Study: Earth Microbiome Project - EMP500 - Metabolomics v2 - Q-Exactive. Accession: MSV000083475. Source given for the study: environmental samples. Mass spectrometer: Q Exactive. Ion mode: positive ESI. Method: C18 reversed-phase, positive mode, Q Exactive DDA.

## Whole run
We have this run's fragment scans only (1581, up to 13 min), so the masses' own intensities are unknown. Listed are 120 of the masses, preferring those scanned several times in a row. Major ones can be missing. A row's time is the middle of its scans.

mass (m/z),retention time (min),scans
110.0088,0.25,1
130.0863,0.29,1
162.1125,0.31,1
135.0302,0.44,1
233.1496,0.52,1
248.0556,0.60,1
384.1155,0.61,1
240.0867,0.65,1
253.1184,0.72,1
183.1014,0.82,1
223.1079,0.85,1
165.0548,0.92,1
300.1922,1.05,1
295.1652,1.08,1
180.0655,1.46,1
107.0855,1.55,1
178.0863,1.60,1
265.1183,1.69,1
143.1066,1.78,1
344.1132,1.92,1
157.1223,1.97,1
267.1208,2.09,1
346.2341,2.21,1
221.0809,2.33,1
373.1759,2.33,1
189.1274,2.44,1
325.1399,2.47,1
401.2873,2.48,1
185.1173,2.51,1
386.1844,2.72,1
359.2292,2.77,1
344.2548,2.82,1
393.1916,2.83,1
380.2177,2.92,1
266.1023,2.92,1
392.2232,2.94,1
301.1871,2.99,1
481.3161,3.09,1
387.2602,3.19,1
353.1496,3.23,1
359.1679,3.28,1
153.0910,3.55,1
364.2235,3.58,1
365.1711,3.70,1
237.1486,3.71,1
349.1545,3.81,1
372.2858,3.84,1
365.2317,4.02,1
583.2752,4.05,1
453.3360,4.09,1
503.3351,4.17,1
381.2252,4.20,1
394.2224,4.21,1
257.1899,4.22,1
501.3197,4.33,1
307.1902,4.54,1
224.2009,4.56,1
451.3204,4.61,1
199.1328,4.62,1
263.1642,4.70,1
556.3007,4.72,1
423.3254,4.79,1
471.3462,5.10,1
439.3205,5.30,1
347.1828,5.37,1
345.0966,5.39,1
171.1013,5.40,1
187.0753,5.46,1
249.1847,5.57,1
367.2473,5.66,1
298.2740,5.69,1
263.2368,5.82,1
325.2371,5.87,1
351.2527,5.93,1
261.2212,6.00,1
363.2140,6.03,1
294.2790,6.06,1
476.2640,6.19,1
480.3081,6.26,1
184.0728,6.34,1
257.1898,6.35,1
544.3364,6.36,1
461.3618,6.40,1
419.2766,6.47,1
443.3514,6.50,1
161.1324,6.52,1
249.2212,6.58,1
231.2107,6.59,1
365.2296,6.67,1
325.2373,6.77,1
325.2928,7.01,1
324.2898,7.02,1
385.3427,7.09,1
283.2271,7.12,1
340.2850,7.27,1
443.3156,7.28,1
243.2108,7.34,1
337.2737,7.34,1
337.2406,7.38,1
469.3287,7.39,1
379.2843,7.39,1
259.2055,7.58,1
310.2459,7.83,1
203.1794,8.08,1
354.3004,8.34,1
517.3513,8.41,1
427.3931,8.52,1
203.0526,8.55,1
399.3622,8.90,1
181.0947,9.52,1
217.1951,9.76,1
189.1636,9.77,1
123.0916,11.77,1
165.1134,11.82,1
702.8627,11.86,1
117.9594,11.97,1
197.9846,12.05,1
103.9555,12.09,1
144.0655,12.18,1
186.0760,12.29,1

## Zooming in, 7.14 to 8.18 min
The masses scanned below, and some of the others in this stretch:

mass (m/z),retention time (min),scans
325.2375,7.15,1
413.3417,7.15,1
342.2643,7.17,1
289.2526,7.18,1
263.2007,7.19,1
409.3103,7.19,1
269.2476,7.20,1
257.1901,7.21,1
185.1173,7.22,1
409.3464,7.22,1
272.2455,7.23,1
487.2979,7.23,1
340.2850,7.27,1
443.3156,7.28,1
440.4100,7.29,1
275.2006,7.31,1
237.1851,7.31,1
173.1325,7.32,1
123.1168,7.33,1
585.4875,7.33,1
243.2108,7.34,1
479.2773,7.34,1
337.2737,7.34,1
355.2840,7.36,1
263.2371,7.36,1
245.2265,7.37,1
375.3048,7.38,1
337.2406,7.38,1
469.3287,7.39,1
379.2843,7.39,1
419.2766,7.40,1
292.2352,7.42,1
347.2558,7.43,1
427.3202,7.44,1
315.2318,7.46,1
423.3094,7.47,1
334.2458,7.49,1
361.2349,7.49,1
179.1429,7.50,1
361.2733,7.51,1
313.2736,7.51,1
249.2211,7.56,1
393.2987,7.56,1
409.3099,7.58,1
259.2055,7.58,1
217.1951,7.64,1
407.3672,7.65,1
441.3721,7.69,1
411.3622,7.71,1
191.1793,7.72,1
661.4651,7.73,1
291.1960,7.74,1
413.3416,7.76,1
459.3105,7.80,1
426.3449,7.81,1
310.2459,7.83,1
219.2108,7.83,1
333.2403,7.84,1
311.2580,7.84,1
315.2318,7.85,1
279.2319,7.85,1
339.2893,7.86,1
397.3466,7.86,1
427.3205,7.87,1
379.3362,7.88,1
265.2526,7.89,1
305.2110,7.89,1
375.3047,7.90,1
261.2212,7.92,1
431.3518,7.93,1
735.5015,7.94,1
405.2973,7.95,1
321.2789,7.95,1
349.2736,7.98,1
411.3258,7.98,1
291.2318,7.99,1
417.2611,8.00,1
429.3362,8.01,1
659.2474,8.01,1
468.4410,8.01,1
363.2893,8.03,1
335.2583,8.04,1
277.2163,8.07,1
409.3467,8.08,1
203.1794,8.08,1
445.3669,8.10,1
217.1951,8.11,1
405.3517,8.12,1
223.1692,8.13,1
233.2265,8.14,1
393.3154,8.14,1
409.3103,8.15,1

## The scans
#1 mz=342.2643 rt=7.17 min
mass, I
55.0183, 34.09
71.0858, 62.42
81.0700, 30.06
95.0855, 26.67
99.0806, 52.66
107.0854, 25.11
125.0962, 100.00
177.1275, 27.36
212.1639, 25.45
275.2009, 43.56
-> Formula candidates: C19H36NO4+ 0.86. Assuming C19H36NO4+: fragments: 275.2009 C18H27O2+, 212.1639 C12H22NO2+, 177.1275 C12H17O+, 125.0962 C8H13O+, 107.0854 C8H11+, 99.0806 C6H11O+, 95.0855 C7H11+, 81.0700 C6H9+, 71.0858 C5H11+, 55.0183 C3H3O+.

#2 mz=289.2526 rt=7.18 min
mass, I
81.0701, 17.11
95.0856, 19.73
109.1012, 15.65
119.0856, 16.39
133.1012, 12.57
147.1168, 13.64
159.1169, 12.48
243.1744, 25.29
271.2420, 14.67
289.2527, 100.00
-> Composition C20H33O+; not identified further. Confidence 1.00.
Fragment ions:
- m/z 289.2527 precursor
- m/z 271.2420 C20H31+ (H2O lost)
- m/z 159.1169 C12H15+ (C8H18O lost)
- m/z 119.0856 C9H11+ (C11H22O lost)
- m/z 109.1012 C8H13+ (C12H20O lost)
- m/z 95.0856 C7H11+ (C13H22O lost)
- m/z 81.0701 C6H9+

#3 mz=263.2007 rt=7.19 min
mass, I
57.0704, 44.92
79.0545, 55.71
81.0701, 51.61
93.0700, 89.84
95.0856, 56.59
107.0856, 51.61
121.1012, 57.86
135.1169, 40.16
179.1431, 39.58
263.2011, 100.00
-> A weak lead: FA 17:3;O, C17H28O3, [M+H-H2O]+. Confidence 0.55.
Fragment ions:
- m/z 263.2011 precursor
- m/z 179.1431 C12H19O+ (C5H8O lost)
- m/z 107.0856 C8H11+ (C9H16O2 lost)
- m/z 95.0856 C7H11+ (C10H16O2 lost)
- m/z 93.0700 C7H9+ (C10H18O2 lost)
- m/z 81.0701 C6H9+ (C11H18O2 lost)
- m/z 79.0545 C6H7+ (C11H20O2 lost)
- m/z 57.0704 C4H9+

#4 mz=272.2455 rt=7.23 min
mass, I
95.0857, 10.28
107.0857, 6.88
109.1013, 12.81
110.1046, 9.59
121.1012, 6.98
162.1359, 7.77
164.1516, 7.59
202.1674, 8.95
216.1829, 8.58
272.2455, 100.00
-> Precursor loses C4H8 to 216.1829.

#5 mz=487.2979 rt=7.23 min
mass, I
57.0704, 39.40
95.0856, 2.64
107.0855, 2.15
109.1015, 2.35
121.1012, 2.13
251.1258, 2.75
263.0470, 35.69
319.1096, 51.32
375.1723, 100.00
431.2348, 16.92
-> [M+H]+ of C29H43O4P; best candidate, uncertain: CC(C)(C)c1cc2c(c(C(C)(C)C)c1)OP(=O)(O)Oc1c(cc(C(C)(C)C)cc1C(C)(C)C)C2. Confidence 0.53. Likely class: Organic phosphoric acids and derivatives.
Fragment ions:
- m/z 431.2348 C25H36O4P+ (C4H8 lost)
- m/z 375.1723 C21H28O4P+ (C8H16 lost)
- m/z 319.1096 C17H20O4P+ (C12H24 lost)
- m/z 263.0470 C13H12O4P+
- m/z 57.0704 C4H9+
Possible structures for C29H43O4P [M+H]+ (probability):
- 0.53 CC(C)(C)c1cc2c(c(C(C)(C)C)c1)OP(=O)(O)Oc1c(cc(C(C)(C)C)cc1C(C)(C)C)C2
- 0.04 CC(C)(C)c1ccc2c(C(C)(C)C)c1Cc1c(C(C)(C)C)ccc(c1C(C)(C)C)OP(=O)(O)O2
- 0.04 COP1(=O)Oc2c(cc(C(C)(C)C)cc2C(C)(C)C)-c2cc(C(C)(C)C)cc(C(C)(C)C)c2O1
- 0.04 CC(C)(C)c1cc2c(c(C(C)(C)C)c1)Cc1c(cc(C(C)(C)C)cc1C(C)(C)C)OP(=O)(O)O2
- 0.35 other

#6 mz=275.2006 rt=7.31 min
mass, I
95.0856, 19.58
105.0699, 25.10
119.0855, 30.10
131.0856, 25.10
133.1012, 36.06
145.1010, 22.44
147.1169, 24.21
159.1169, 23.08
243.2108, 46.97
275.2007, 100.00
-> Composition C18H27O2+; not identified further. Confidence 1.00. Likely class: Fatty Acyls.
Fragment ions:
- m/z 275.2007 precursor
- m/z 159.1169 C12H15+ (C6H12O2 lost)
- m/z 145.1010 C11H13+ (C7H14O2 lost)
- m/z 131.0856 C10H11+ (C8H16O2 lost)
- m/z 119.0855 C9H11+ (C9H16O2 lost)
- m/z 105.0699 C8H9+ (C10H18O2 lost)
- m/z 95.0856 C7H11+ (C11H16O2 lost)

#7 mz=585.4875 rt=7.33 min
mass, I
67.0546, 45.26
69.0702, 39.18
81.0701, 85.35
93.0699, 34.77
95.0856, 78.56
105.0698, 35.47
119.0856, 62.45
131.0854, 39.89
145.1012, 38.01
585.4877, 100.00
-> Composition C38H65O4+; not identified further. Confidence 0.96.
Fragment ions:
- m/z 585.4877 precursor
- m/z 145.1012 C11H13+
- m/z 131.0854 C10H11+
- m/z 119.0856 C9H11+
- m/z 105.0698 C8H9+
- m/z 95.0856 C7H11+
- m/z 93.0699 C7H9+
- m/z 81.0701 C6H9+
- m/z 69.0702 C5H9+
- m/z 67.0546 C5H7+

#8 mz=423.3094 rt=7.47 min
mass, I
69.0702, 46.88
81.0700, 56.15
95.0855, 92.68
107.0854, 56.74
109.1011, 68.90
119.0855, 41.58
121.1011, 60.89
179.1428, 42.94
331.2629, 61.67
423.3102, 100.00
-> C25H43O5+; most likely C25H42O5 as [M+H]+. No structure assigned. This scan alone may not settle the call. Confidence 0.77.
Fragment ions:
- m/z 423.3102 precursor
- m/z 331.2629 C22H35O2+ (C3H8O3 lost)
- m/z 179.1428 C12H19O+
- m/z 119.0855 C9H11+
- m/z 109.1011 C8H13+
- m/z 107.0854 C8H11+
- m/z 95.0855 C7H11+
- m/z 81.0700 C6H9+
- m/z 69.0702 C5H9+
Possible structures for C25H42O5 [M+H]+ (probability):
- 0.13 CCCCCc1oc(C=CCCCCCCCCC(=O)OCC(O)CO)c(C)c1C (in silico)
- 0.87 other

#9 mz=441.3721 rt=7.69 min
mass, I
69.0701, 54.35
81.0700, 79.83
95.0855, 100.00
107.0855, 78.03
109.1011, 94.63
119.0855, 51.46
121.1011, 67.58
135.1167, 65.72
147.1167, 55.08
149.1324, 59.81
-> Composition C30H49O2+; not identified further. Confidence 1.00. Likely class: Prenol lipids.
Fragment ions:
- m/z 149.1324 C11H17+
- m/z 119.0855 C9H11+
- m/z 109.1011 C8H13+
- m/z 107.0855 C8H11+
- m/z 95.0855 C7H11+
- m/z 81.0700 C6H9+
- m/z 69.0701 C5H9+

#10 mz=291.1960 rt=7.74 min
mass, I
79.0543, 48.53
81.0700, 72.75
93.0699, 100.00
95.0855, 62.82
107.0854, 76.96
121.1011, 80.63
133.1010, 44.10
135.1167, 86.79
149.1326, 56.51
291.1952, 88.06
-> Composition C18H27O3+; not identified further. Confidence 0.99.
Fragment ions:
- m/z 291.1952 precursor
- m/z 149.1326 C11H17+ (C7H10O3 lost)
- m/z 107.0854 C8H11+ (C10H16O3 lost)
- m/z 95.0855 C7H11+ (C11H16O3 lost)
- m/z 93.0699 C7H9+ (C11H18O3 lost)
- m/z 81.0700 C6H9+
- m/z 79.0543 C6H7+

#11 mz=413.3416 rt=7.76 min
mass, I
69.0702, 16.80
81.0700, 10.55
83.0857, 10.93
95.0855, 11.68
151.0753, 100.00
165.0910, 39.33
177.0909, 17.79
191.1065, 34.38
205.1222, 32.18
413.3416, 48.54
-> Composition C28H45O2+; not identified further. Confidence 0.99. Likely class: Prenol lipids.
Fragment ions:
- m/z 413.3416 precursor
- m/z 205.1222 C13H17O2+
- m/z 191.1065 C12H15O2+
- m/z 177.0909 C11H13O2+
- m/z 165.0910 C10H13O2+
- m/z 151.0753 C9H11O2+
- m/z 95.0855 C7H11+
- m/z 83.0857 C6H11+
- m/z 81.0700 C6H9+
- m/z 69.0702 C5H9+

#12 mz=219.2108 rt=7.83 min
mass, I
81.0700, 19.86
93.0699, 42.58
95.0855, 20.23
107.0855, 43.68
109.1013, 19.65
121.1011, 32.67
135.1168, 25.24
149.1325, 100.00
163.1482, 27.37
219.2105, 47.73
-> Composition C16H27+; not identified further. Confidence 1.00.
Fragment ions:
- m/z 219.2105 precursor
- m/z 163.1482 C12H19+ (C4H8 lost)
- m/z 149.1325 C11H17+ (C5H10 lost)
- m/z 109.1013 C8H13+ (C8H14 lost)
- m/z 107.0855 C8H11+ (C8H16 lost)
- m/z 95.0855 C7H11+ (C9H16 lost)
- m/z 93.0699 C7H9+ (C9H18 lost)
- m/z 81.0700 C6H9+ (C10H18 lost)
Possible structures for C16H28O [M+H-H2O]+ (probability):
- 0.08 1-(2-ethylcyclopropyl)undeca-2,4-dien-6-ol, CCCCCC(O)C=CC=CCC1CC1CC
- 0.04 CCC=CCC=CC=CC(O)CCCCCC (in silico)
- 0.88 other

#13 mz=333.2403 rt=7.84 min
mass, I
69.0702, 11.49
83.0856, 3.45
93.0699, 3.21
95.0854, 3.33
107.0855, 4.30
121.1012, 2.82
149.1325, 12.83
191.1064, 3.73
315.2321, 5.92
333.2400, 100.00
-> A weak lead: FA 18:2;O methyl ester, C19H34O3, [M+Na]+. This ion alone may not settle the call. Confidence 0.59.
Fragment ions:
- m/z 333.2400 precursor
- m/z 149.1325 C11H17+ (C8H17NaO3 lost)
- m/z 107.0855 C8H11+
- m/z 95.0854 C7H11+
- m/z 93.0699 C7H9+
- m/z 83.0856 C6H11+
- m/z 69.0702 C5H9+

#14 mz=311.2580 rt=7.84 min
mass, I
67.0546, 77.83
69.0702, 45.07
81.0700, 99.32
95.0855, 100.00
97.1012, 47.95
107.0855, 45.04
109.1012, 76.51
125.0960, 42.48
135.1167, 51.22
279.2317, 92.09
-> Appears at about the same time as scan 13, and the two masses fit one molecule, C19H34O3, as [M+Na]+ there and [M+H]+ here. So this ion is probably C19H35O3+.
Fragment ions:
- m/z 279.2317 C18H31O2+ (CH4O lost)
- m/z 125.0960 C8H13O+ (C11H22O2 lost)
- m/z 109.1012 C8H13+
- m/z 107.0855 C8H11+
- m/z 97.1012 C7H13+
- m/z 95.0855 C7H11+
- m/z 81.0700 C6H9+
- m/z 69.0702 C5H9+
- m/z 67.0546 C5H7+

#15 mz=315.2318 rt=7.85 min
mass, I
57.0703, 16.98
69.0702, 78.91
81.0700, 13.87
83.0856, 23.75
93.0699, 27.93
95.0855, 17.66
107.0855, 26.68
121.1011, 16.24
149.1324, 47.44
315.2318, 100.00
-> Composition C21H31O2+; not identified further. Confidence 1.00.
Fragment ions:
- m/z 315.2318 precursor
- m/z 149.1324 C11H17+ (C10H14O2 lost)
- m/z 107.0855 C8H11+
- m/z 95.0855 C7H11+
- m/z 93.0699 C7H9+
- m/z 83.0856 C6H11+
- m/z 81.0700 C6H9+
- m/z 69.0702 C5H9+
- m/z 57.0703 C4H9+

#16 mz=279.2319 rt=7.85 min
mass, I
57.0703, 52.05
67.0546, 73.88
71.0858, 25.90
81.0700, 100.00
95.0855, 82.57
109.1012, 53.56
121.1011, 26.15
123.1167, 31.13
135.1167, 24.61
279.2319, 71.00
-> Composition C18H31O2+; not identified further. Confidence 1.00. Likely class: Fatty Acyls.
Fragment ions:
- m/z 279.2319 precursor
- m/z 123.1167 C9H15+ (C9H16O2 lost)
- m/z 109.1012 C8H13+ (C10H18O2 lost)
- m/z 95.0855 C7H11+ (C11H20O2 lost)
- m/z 81.0700 C6H9+ (C12H22O2 lost)
- m/z 71.0858 C5H11+
- m/z 67.0546 C5H7+
- m/z 57.0703 C4H9+

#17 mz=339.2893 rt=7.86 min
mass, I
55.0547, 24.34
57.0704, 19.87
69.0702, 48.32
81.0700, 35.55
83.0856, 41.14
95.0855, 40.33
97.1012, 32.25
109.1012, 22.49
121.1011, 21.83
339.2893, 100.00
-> C21H39O3+; most likely C21H40O4 as [M+H-H2O]+. No structure assigned. Confidence 0.98. Likely class: Glycerolipids.
Fragment ions:
- m/z 339.2893 precursor
- m/z 109.1012 C8H13+
- m/z 97.1012 C7H13+
- m/z 95.0855 C7H11+
- m/z 83.0856 C6H11+
- m/z 81.0700 C6H9+
- m/z 69.0702 C5H9+
- m/z 57.0704 C4H9+
- m/z 55.0547 C4H7+

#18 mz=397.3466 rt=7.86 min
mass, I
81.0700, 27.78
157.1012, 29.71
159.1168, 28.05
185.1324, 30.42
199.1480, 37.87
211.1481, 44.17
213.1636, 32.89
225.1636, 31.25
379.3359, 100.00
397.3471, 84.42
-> Composition C28H45O+; not identified further. Confidence 1.00. Likely class: Steroids and steroid derivatives.
Fragment ions:
- m/z 397.3471 precursor
- m/z 379.3359 C28H43+ (H2O lost)
- m/z 225.1636 C17H21+ (C11H24O lost)
- m/z 213.1636 C16H21+ (C12H24O lost)
- m/z 211.1481 C16H19+ (C12H26O lost)
- m/z 199.1480 C15H19+ (C13H26O lost)
- m/z 185.1324 C14H17+
- m/z 159.1168 C12H15+
- m/z 157.1012 C12H13+
- m/z 81.0700 C6H9+

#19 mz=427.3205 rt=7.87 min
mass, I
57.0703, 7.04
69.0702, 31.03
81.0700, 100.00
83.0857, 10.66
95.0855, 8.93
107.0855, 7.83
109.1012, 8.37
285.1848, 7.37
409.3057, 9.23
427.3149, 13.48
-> Composition C28H43O3+; not identified further. Confidence 1.00. Likely class: Steroids and steroid derivatives.
Fragment ions:
- m/z 285.1848 C19H25O2+ (C9H18O lost)
- m/z 109.1012 C8H13+
- m/z 107.0855 C8H11+
- m/z 95.0855 C7H11+
- m/z 83.0857 C6H11+
- m/z 81.0700 C6H9+
- m/z 69.0702 C5H9+
- m/z 57.0703 C4H9+
Possible structures for C28H42O3 [M+H]+ (probability):
- 0.16 5,8-Epidioxyergosta-6,9(11),22-trien-3-ol, CC(C)C(C)C=CC(C)C1CCC2C34C=CC5(CC(O)CCC5(C)C3=CCC12C)OO4
- 0.84 other

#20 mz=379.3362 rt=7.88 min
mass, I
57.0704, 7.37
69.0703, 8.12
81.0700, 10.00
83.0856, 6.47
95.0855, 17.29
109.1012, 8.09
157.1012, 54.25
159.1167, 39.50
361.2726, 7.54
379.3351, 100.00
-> Composition C28H43+; not identified further. Confidence 0.93.
Fragment ions:
- m/z 379.3351 precursor
- m/z 159.1167 C12H15+
- m/z 157.1012 C12H13+
- m/z 109.1012 C8H13+
- m/z 95.0855 C7H11+
- m/z 83.0856 C6H11+
- m/z 81.0700 C6H9+
- m/z 69.0703 C5H9+
- m/z 57.0704 C4H9+
Possible structures (probability):
- 0.11 Cc1c2c(cc3c1CCC1(C)C3CCC1C(C)CCC(C)C(C)C)CC(O)CC2 as [M+H-H2O]+
- 0.05 CC(C)C(C)CCC(C)C1CCC2C3=C(CCC21C)C1(C)CCC(O)CC1=CC3O as [M+H-2H2O]+ (in silico)
- 0.84 other

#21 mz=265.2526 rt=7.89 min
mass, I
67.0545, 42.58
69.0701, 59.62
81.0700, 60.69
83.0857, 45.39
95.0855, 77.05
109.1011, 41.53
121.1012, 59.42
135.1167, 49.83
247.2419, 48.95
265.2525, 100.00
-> Composition C18H33O+; not identified further. Confidence 1.00. Likely class: Fatty Acyls.
Fragment ions:
- m/z 265.2525 precursor
- m/z 247.2419 C18H31+ (H2O lost)
- m/z 109.1011 C8H13+ (C10H20O lost)
- m/z 95.0855 C7H11+ (C11H22O lost)
- m/z 83.0857 C6H11+ (C12H22O lost)
- m/z 81.0700 C6H9+ (C12H24O lost)
- m/z 69.0701 C5H9+ (C13H24O lost)
- m/z 67.0545 C5H7+ (C13H26O lost)

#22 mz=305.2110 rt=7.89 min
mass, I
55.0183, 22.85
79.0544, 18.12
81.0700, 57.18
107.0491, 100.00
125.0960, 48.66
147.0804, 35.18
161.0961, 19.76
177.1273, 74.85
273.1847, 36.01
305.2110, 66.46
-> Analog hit: FA 18:3;O2 | [M+H-H2O]+ | delta +12.0000 | +C. Ion formula C19H29O3+. Treat the relationship as a lead only.
Fragment ions:
- m/z 305.2110 precursor
- m/z 177.1273 C12H17O+ (C7H12O2 lost)
- m/z 161.0961 C11H13O+ (C8H16O2 lost)
- m/z 147.0804 C10H11O+ (C9H18O2 lost)
- m/z 125.0960 C8H13O+ (C11H16O2 lost)
- m/z 107.0491 C7H7O+ (C12H22O2 lost)
- m/z 81.0700 C6H9+
- m/z 79.0544 C6H7+
- m/z 55.0183 C3H3O+

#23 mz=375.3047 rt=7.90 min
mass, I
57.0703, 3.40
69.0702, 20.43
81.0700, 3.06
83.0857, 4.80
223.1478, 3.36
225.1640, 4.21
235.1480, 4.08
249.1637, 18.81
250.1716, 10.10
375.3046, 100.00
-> Composition C28H39+; not identified further. Confidence 1.00.
Fragment ions:
- m/z 375.3046 precursor
- m/z 250.1716 C19H22+•
- m/z 249.1637 C19H21+ (C9H18 lost)
- m/z 235.1480 C18H19+ (C10H20 lost)
- m/z 225.1640 C17H21+ (C11H18 lost)
- m/z 223.1478 C17H19+ (C11H20 lost)
- m/z 83.0857 C6H11+
- m/z 81.0700 C6H9+
- m/z 69.0702 C5H9+
- m/z 57.0703 C4H9+

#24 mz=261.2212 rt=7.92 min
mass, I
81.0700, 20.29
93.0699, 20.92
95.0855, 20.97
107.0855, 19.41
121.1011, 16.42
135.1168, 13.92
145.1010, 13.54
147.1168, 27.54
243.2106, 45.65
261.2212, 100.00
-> Composition C18H29O+; not identified further. Confidence 1.00. Likely class: Fatty Acyls.
Fragment ions:
- m/z 261.2212 precursor
- m/z 243.2106 C18H27+ (H2O lost)
- m/z 145.1010 C11H13+ (C7H16O lost)
- m/z 107.0855 C8H11+ (C10H18O lost)
- m/z 95.0855 C7H11+ (C11H18O lost)
- m/z 93.0699 C7H9+ (C11H20O lost)
- m/z 81.0700 C6H9+ (C12H20O lost)

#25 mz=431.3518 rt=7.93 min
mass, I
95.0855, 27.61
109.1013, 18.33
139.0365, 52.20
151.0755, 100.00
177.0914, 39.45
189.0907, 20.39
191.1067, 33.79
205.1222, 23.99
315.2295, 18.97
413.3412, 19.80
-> Composition C28H47O3+; not identified further. Confidence 0.98.
Fragment ions:
- m/z 413.3412 C28H45O2+ (H2O lost)
- m/z 205.1222 C13H17O2+
- m/z 191.1067 C12H15O2+
- m/z 189.0907 C12H13O2+
- m/z 177.0914 C11H13O2+
- m/z 151.0755 C9H11O2+
- m/z 109.1013 C8H13+
- m/z 95.0855 C7H11+

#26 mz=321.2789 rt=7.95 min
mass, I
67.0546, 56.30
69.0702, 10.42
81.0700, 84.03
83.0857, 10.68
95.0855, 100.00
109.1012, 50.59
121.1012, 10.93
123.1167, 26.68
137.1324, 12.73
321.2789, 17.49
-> Composition C21H37O2+; not identified further. Confidence 1.00.
Fragment ions:
- m/z 321.2789 precursor
- m/z 137.1324 C10H17+ (C11H20O2 lost)
- m/z 123.1167 C9H15+ (C12H22O2 lost)
- m/z 109.1012 C8H13+
- m/z 95.0855 C7H11+
- m/z 83.0857 C6H11+
- m/z 81.0700 C6H9+
- m/z 69.0702 C5H9+
- m/z 67.0546 C5H7+

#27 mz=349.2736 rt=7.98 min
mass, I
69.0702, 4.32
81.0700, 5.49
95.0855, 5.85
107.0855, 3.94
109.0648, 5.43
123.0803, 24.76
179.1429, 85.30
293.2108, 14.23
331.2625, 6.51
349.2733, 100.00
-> C22H37O3+; most likely C22H36O3 as [M+H]+. No structure assigned. Confidence 0.79.
Fragment ions:
- m/z 349.2733 precursor
- m/z 331.2625 C22H35O2+ (H2O lost)
- m/z 293.2108 C18H29O3+ (C4H8 lost)
- m/z 179.1429 C12H19O+ (C10H18O2 lost)
- m/z 123.0803 C8H11O+
- m/z 109.0648 C7H9O+
- m/z 107.0855 C8H11+
- m/z 95.0855 C7H11+
- m/z 81.0700 C6H9+
- m/z 69.0702 C5H9+
Possible structures for C22H36O3 [M+H]+ (probability):
- 0.38 12,15-Epoxy-13,14-dimethyleicosa-10,12,14-trienoic acid, CCCCCc1oc(C=CCCCCCCCCC(=O)O)c(C)c1C
- 0.62 other

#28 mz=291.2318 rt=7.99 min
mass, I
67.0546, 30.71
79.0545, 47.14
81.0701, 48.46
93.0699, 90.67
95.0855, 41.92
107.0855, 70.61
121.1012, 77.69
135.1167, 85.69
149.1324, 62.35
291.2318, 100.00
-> Composition C19H31O2+; not identified further. Confidence 1.00. Likely class: Fatty Acyls.
Fragment ions:
- m/z 291.2318 precursor
- m/z 149.1324 C11H17+ (C8H14O2 lost)
- m/z 107.0855 C8H11+ (C11H20O2 lost)
- m/z 95.0855 C7H11+ (C12H20O2 lost)
- m/z 93.0699 C7H9+ (C12H22O2 lost)
- m/z 81.0701 C6H9+
- m/z 79.0545 C6H7+
- m/z 67.0546 C5H7+

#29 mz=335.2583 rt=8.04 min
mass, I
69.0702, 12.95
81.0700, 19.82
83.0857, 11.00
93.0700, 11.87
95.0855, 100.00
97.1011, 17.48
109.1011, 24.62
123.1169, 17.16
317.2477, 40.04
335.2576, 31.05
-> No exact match. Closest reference: FA 20:2;O ([M+H-H2O]+ 307.2632), shifted by +27.9949 (+CO). That gives C21H35O3+. Treat the relationship as a lead only.
Fragment ions:
- m/z 335.2576 precursor
- m/z 317.2477 C21H33O2+ (H2O lost)
- m/z 123.1169 C9H15+
- m/z 109.1011 C8H13+
- m/z 97.1011 C7H13+
- m/z 95.0855 C7H11+
- m/z 93.0700 C7H9+
- m/z 83.0857 C6H11+
- m/z 81.0700 C6H9+
- m/z 69.0702 C5H9+

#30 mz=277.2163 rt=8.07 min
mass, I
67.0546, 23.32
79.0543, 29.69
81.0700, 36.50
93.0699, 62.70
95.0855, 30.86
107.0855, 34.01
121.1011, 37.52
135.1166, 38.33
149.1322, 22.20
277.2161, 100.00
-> Composition C18H29O2+; not identified further. Confidence 1.00.
Fragment ions:
- m/z 277.2161 precursor
- m/z 149.1322 C11H17+ (C7H12O2 lost)
- m/z 107.0855 C8H11+ (C10H18O2 lost)
- m/z 95.0855 C7H11+ (C11H18O2 lost)
- m/z 93.0699 C7H9+ (C11H20O2 lost)
- m/z 81.0700 C6H9+ (C12H20O2 lost)
- m/z 79.0543 C6H7+ (C12H22O2 lost)
- m/z 67.0546 C5H7+

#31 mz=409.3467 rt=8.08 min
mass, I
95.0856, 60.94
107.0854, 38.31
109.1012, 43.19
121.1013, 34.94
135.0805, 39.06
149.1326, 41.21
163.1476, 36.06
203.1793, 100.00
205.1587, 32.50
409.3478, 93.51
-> Composition C29H45O+; not identified further. Confidence 0.99. Likely class: Prenol lipids.
Fragment ions:
- m/z 409.3478 precursor
- m/z 205.1587 C14H21O+
- m/z 203.1793 C15H23+
- m/z 163.1476 C12H19+
- m/z 149.1326 C11H17+
- m/z 135.0805 C9H11O+
- m/z 109.1012 C8H13+
- m/z 107.0854 C8H11+
- m/z 95.0856 C7H11+
Possible structures for C29H44O [M+H]+ (probability):
- 0.10 24-Norursa-3,12-dien-11-one, CC1=CCCC2(C)C1CCC1(C)C2C(=O)C=C2C3C(C)C(C)CCC3(C)CCC21C
- 0.03 CC1(C)CCC2=C(C1)C1=CCC3C4(C)CCC(=O)C(C)(C)C4CCC3(C)C1(C)CC2 (in silico)
- 0.87 other

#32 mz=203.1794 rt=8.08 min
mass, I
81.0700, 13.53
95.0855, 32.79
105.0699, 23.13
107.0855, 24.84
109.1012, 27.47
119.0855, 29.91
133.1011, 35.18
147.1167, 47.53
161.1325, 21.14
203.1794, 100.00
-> Composition C15H23+; not identified further. Confidence 1.00.
Fragment ions:
- m/z 203.1794 precursor
- m/z 161.1325 C12H17+ (C3H6 lost)
- m/z 119.0855 C9H11+ (C6H12 lost)
- m/z 109.1012 C8H13+ (C7H10 lost)
- m/z 107.0855 C8H11+ (C7H12 lost)
- m/z 105.0699 C8H9+ (C7H14 lost)
- m/z 95.0855 C7H11+ (C8H12 lost)
- m/z 81.0700 C6H9+ (C9H14 lost)

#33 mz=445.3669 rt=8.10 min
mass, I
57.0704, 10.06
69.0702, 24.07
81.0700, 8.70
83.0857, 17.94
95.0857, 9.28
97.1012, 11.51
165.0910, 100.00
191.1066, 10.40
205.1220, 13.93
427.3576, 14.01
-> Composition C29H49O3+; not identified further. Confidence 1.00. Likely class: Prenol lipids.
Fragment ions:
- m/z 427.3576 C29H47O2+ (H2O lost)
- m/z 205.1220 C13H17O2+
- m/z 191.1066 C12H15O2+
- m/z 165.0910 C10H13O2+
- m/z 97.1012 C7H13+
- m/z 95.0857 C7H11+
- m/z 83.0857 C6H11+
- m/z 81.0700 C6H9+
- m/z 69.0702 C5H9+
- m/z 57.0704 C4H9+

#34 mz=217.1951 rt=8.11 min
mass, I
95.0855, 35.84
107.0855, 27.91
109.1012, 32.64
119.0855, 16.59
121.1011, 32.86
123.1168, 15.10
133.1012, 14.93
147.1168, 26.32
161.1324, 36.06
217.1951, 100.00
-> Composition C16H25+; not identified further. Confidence 1.00.
Fragment ions:
- m/z 217.1951 precursor
- m/z 161.1324 C12H17+ (C4H8 lost)
- m/z 123.1168 C9H15+ (C7H10 lost)
- m/z 119.0855 C9H11+ (C7H14 lost)
- m/z 109.1012 C8H13+ (C8H12 lost)
- m/z 107.0855 C8H11+ (C8H14 lost)
- m/z 95.0855 C7H11+ (C9H14 lost)

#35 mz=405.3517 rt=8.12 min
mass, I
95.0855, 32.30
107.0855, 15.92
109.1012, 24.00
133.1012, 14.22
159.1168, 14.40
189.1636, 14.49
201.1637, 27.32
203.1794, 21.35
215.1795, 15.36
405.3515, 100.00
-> Composition C30H45+; not identified further. Confidence 0.98.
Fragment ions:
- m/z 405.3515 precursor
- m/z 215.1795 C16H23+ (C14H22 lost)
- m/z 203.1794 C15H23+
- m/z 201.1637 C15H21+
- m/z 189.1636 C14H21+
- m/z 159.1168 C12H15+
- m/z 109.1012 C8H13+
- m/z 107.0855 C8H11+
- m/z 95.0855 C7H11+

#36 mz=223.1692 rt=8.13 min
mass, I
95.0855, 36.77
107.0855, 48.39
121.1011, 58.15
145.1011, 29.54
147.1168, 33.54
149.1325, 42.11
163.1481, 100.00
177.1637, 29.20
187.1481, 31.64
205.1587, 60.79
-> Composition C14H23O2+; not identified further. Confidence 1.00.
Fragment ions:
- m/z 205.1587 C14H21O+ (H2O lost)
- m/z 187.1481 C14H19+ (2 H2O lost)
- m/z 177.1637 C13H21+ (CH2O2 lost)
- m/z 163.1481 C12H19+ (C2H4O2 lost)
- m/z 149.1325 C11H17+ (C3H6O2 lost)
- m/z 145.1011 C11H13+
- m/z 107.0855 C8H11+ (C6H12O2 lost)
- m/z 95.0855 C7H11+ (C7H12O2 lost)

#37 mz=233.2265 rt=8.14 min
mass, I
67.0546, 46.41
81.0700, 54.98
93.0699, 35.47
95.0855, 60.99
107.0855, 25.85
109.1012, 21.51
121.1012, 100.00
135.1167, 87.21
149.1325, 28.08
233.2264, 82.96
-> Composition C17H29+; not identified further. Confidence 1.00.
Fragment ions:
- m/z 233.2264 precursor
- m/z 149.1325 C11H17+ (C6H12 lost)
- m/z 109.1012 C8H13+ (C9H16 lost)
- m/z 107.0855 C8H11+ (C9H18 lost)
- m/z 95.0855 C7H11+ (C10H18 lost)
- m/z 93.0699 C7H9+ (C10H20 lost)
- m/z 81.0700 C6H9+ (C11H20 lost)
- m/z 67.0546 C5H7+ (C12H22 lost)

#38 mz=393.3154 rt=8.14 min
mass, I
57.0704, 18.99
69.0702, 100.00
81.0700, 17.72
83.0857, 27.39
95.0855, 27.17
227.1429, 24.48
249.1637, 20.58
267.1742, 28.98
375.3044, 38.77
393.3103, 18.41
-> Composition C28H41O+; not identified further. Confidence 0.97.
Fragment ions:
- m/z 375.3044 C28H39+ (H2O lost)
- m/z 267.1742 C19H23O+ (C9H18 lost)
- m/z 249.1637 C19H21+ (C9H20O lost)
- m/z 227.1429 C16H19O+ (C12H22 lost)
- m/z 95.0855 C7H11+
- m/z 83.0857 C6H11+
- m/z 81.0700 C6H9+
- m/z 69.0702 C5H9+
- m/z 57.0704 C4H9+

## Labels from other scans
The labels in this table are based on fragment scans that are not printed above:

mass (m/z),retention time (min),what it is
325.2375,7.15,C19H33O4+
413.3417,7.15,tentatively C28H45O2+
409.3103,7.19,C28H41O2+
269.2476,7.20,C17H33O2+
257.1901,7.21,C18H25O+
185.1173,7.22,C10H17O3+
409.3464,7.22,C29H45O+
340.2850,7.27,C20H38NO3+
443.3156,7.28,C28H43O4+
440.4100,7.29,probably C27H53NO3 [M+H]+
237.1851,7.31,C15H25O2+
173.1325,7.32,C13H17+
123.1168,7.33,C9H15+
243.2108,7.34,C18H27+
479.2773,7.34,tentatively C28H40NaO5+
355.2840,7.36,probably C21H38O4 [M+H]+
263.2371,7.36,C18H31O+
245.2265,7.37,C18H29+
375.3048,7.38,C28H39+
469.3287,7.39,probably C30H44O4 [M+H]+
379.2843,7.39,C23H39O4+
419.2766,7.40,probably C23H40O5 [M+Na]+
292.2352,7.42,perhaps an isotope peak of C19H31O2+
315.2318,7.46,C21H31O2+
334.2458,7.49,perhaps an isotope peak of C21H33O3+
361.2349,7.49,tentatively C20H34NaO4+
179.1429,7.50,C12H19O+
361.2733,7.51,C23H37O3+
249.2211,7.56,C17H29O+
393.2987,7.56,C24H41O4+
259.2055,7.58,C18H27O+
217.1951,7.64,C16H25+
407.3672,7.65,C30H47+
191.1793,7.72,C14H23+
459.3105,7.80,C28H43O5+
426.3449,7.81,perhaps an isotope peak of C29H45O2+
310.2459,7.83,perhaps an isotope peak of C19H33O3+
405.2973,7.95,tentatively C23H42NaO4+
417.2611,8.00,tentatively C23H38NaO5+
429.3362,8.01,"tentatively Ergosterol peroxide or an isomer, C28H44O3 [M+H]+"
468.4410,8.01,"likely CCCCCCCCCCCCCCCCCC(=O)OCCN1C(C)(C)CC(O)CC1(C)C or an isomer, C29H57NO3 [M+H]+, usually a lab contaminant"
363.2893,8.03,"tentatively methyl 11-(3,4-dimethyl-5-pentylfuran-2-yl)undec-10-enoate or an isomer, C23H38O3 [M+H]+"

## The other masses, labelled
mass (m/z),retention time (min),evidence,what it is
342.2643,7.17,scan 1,unassigned
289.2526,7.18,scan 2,C20H33O+
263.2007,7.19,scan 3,"tentatively FA 17:3;O, C17H28O3 [M+H-H2O]+"
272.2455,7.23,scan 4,unassigned
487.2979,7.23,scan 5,"tentatively CC(C)(C)c1cc2c(c(C(C)(C)C)c1)OP(=O)(O)Oc1c(cc(C(C)(C)C)cc1C(C)(C)C)C2, C29H43O4P [M+H]+, usually a lab contaminant"
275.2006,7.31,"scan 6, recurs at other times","C18H27O2+ (perhaps background, or a peak's tail)"
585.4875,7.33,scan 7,C38H65O4+
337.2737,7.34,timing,probably [M+H-H2O]+ of the molecule that gives 355.2840 (C21H38O4)
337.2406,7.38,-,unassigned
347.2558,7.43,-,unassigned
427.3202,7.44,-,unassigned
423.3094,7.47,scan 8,probably C25H42O5 [M+H]+
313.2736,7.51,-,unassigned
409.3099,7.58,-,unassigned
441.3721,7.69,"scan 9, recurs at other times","C30H49O2+ (perhaps background, or a peak's tail)"
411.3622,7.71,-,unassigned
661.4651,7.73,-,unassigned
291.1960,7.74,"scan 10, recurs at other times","C18H27O3+ (perhaps background, or a peak's tail)"
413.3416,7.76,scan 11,C28H45O2+
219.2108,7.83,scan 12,C16H27+
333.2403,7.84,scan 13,"tentatively FA 18:2;O methyl ester, C19H34O3 [M+Na]+"
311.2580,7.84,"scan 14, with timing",probably [M+H]+ of the molecule that gives 333.2403 (tentatively FA 18:2;O methyl ester)
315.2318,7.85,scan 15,C21H31O2+
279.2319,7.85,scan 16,C18H31O2+
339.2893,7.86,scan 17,probably C21H40O4 [M+H-H2O]+
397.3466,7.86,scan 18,C28H45O+
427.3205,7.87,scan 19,C28H43O3+
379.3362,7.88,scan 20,C28H43+
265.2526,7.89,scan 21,C18H33O+
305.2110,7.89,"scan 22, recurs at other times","C19H29O3+ (perhaps background, or a peak's tail)"
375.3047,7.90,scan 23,C28H39+
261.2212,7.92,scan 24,C18H29O+
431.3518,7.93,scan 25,C28H47O3+
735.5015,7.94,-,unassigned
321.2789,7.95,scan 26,C21H37O2+
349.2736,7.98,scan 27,probably C22H36O3 [M+H]+
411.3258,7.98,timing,probably [M+H-H2O]+ of the molecule that gives 429.3362 (tentatively Ergosterol peroxide or an isomer)
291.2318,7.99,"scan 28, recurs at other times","C19H31O2+ (perhaps background, or a peak's tail)"
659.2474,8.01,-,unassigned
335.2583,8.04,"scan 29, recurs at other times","C21H35O3+ (perhaps background, or a peak's tail)"
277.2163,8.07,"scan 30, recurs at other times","C18H29O2+ (perhaps background, or a peak's tail)"
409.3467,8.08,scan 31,C29H45O+
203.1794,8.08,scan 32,C15H23+
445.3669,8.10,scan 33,C29H49O3+
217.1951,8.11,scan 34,C16H25+
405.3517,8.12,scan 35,C30H45+
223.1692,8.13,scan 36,C14H23O2+
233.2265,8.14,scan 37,C17H29+
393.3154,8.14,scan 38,C28H41O+
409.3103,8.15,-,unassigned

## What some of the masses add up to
- At 7.36 min, 2 masses probably come from one molecule, C21H38O4: 355.2840 [M+H]+ and 337.2737 [M+H-H2O]+.
- At 7.84 min, 2 masses probably come from one molecule, tentatively FA 18:2;O methyl ester (C19H34O3): 333.2403 [M+Na]+ and 311.2580 [M+H]+.
- At 8.01 min, 2 masses probably come from one molecule, tentatively Ergosterol peroxide or an isomer (C28H44O3): 429.3362 [M+H]+ and 411.3258 [M+H-H2O]+.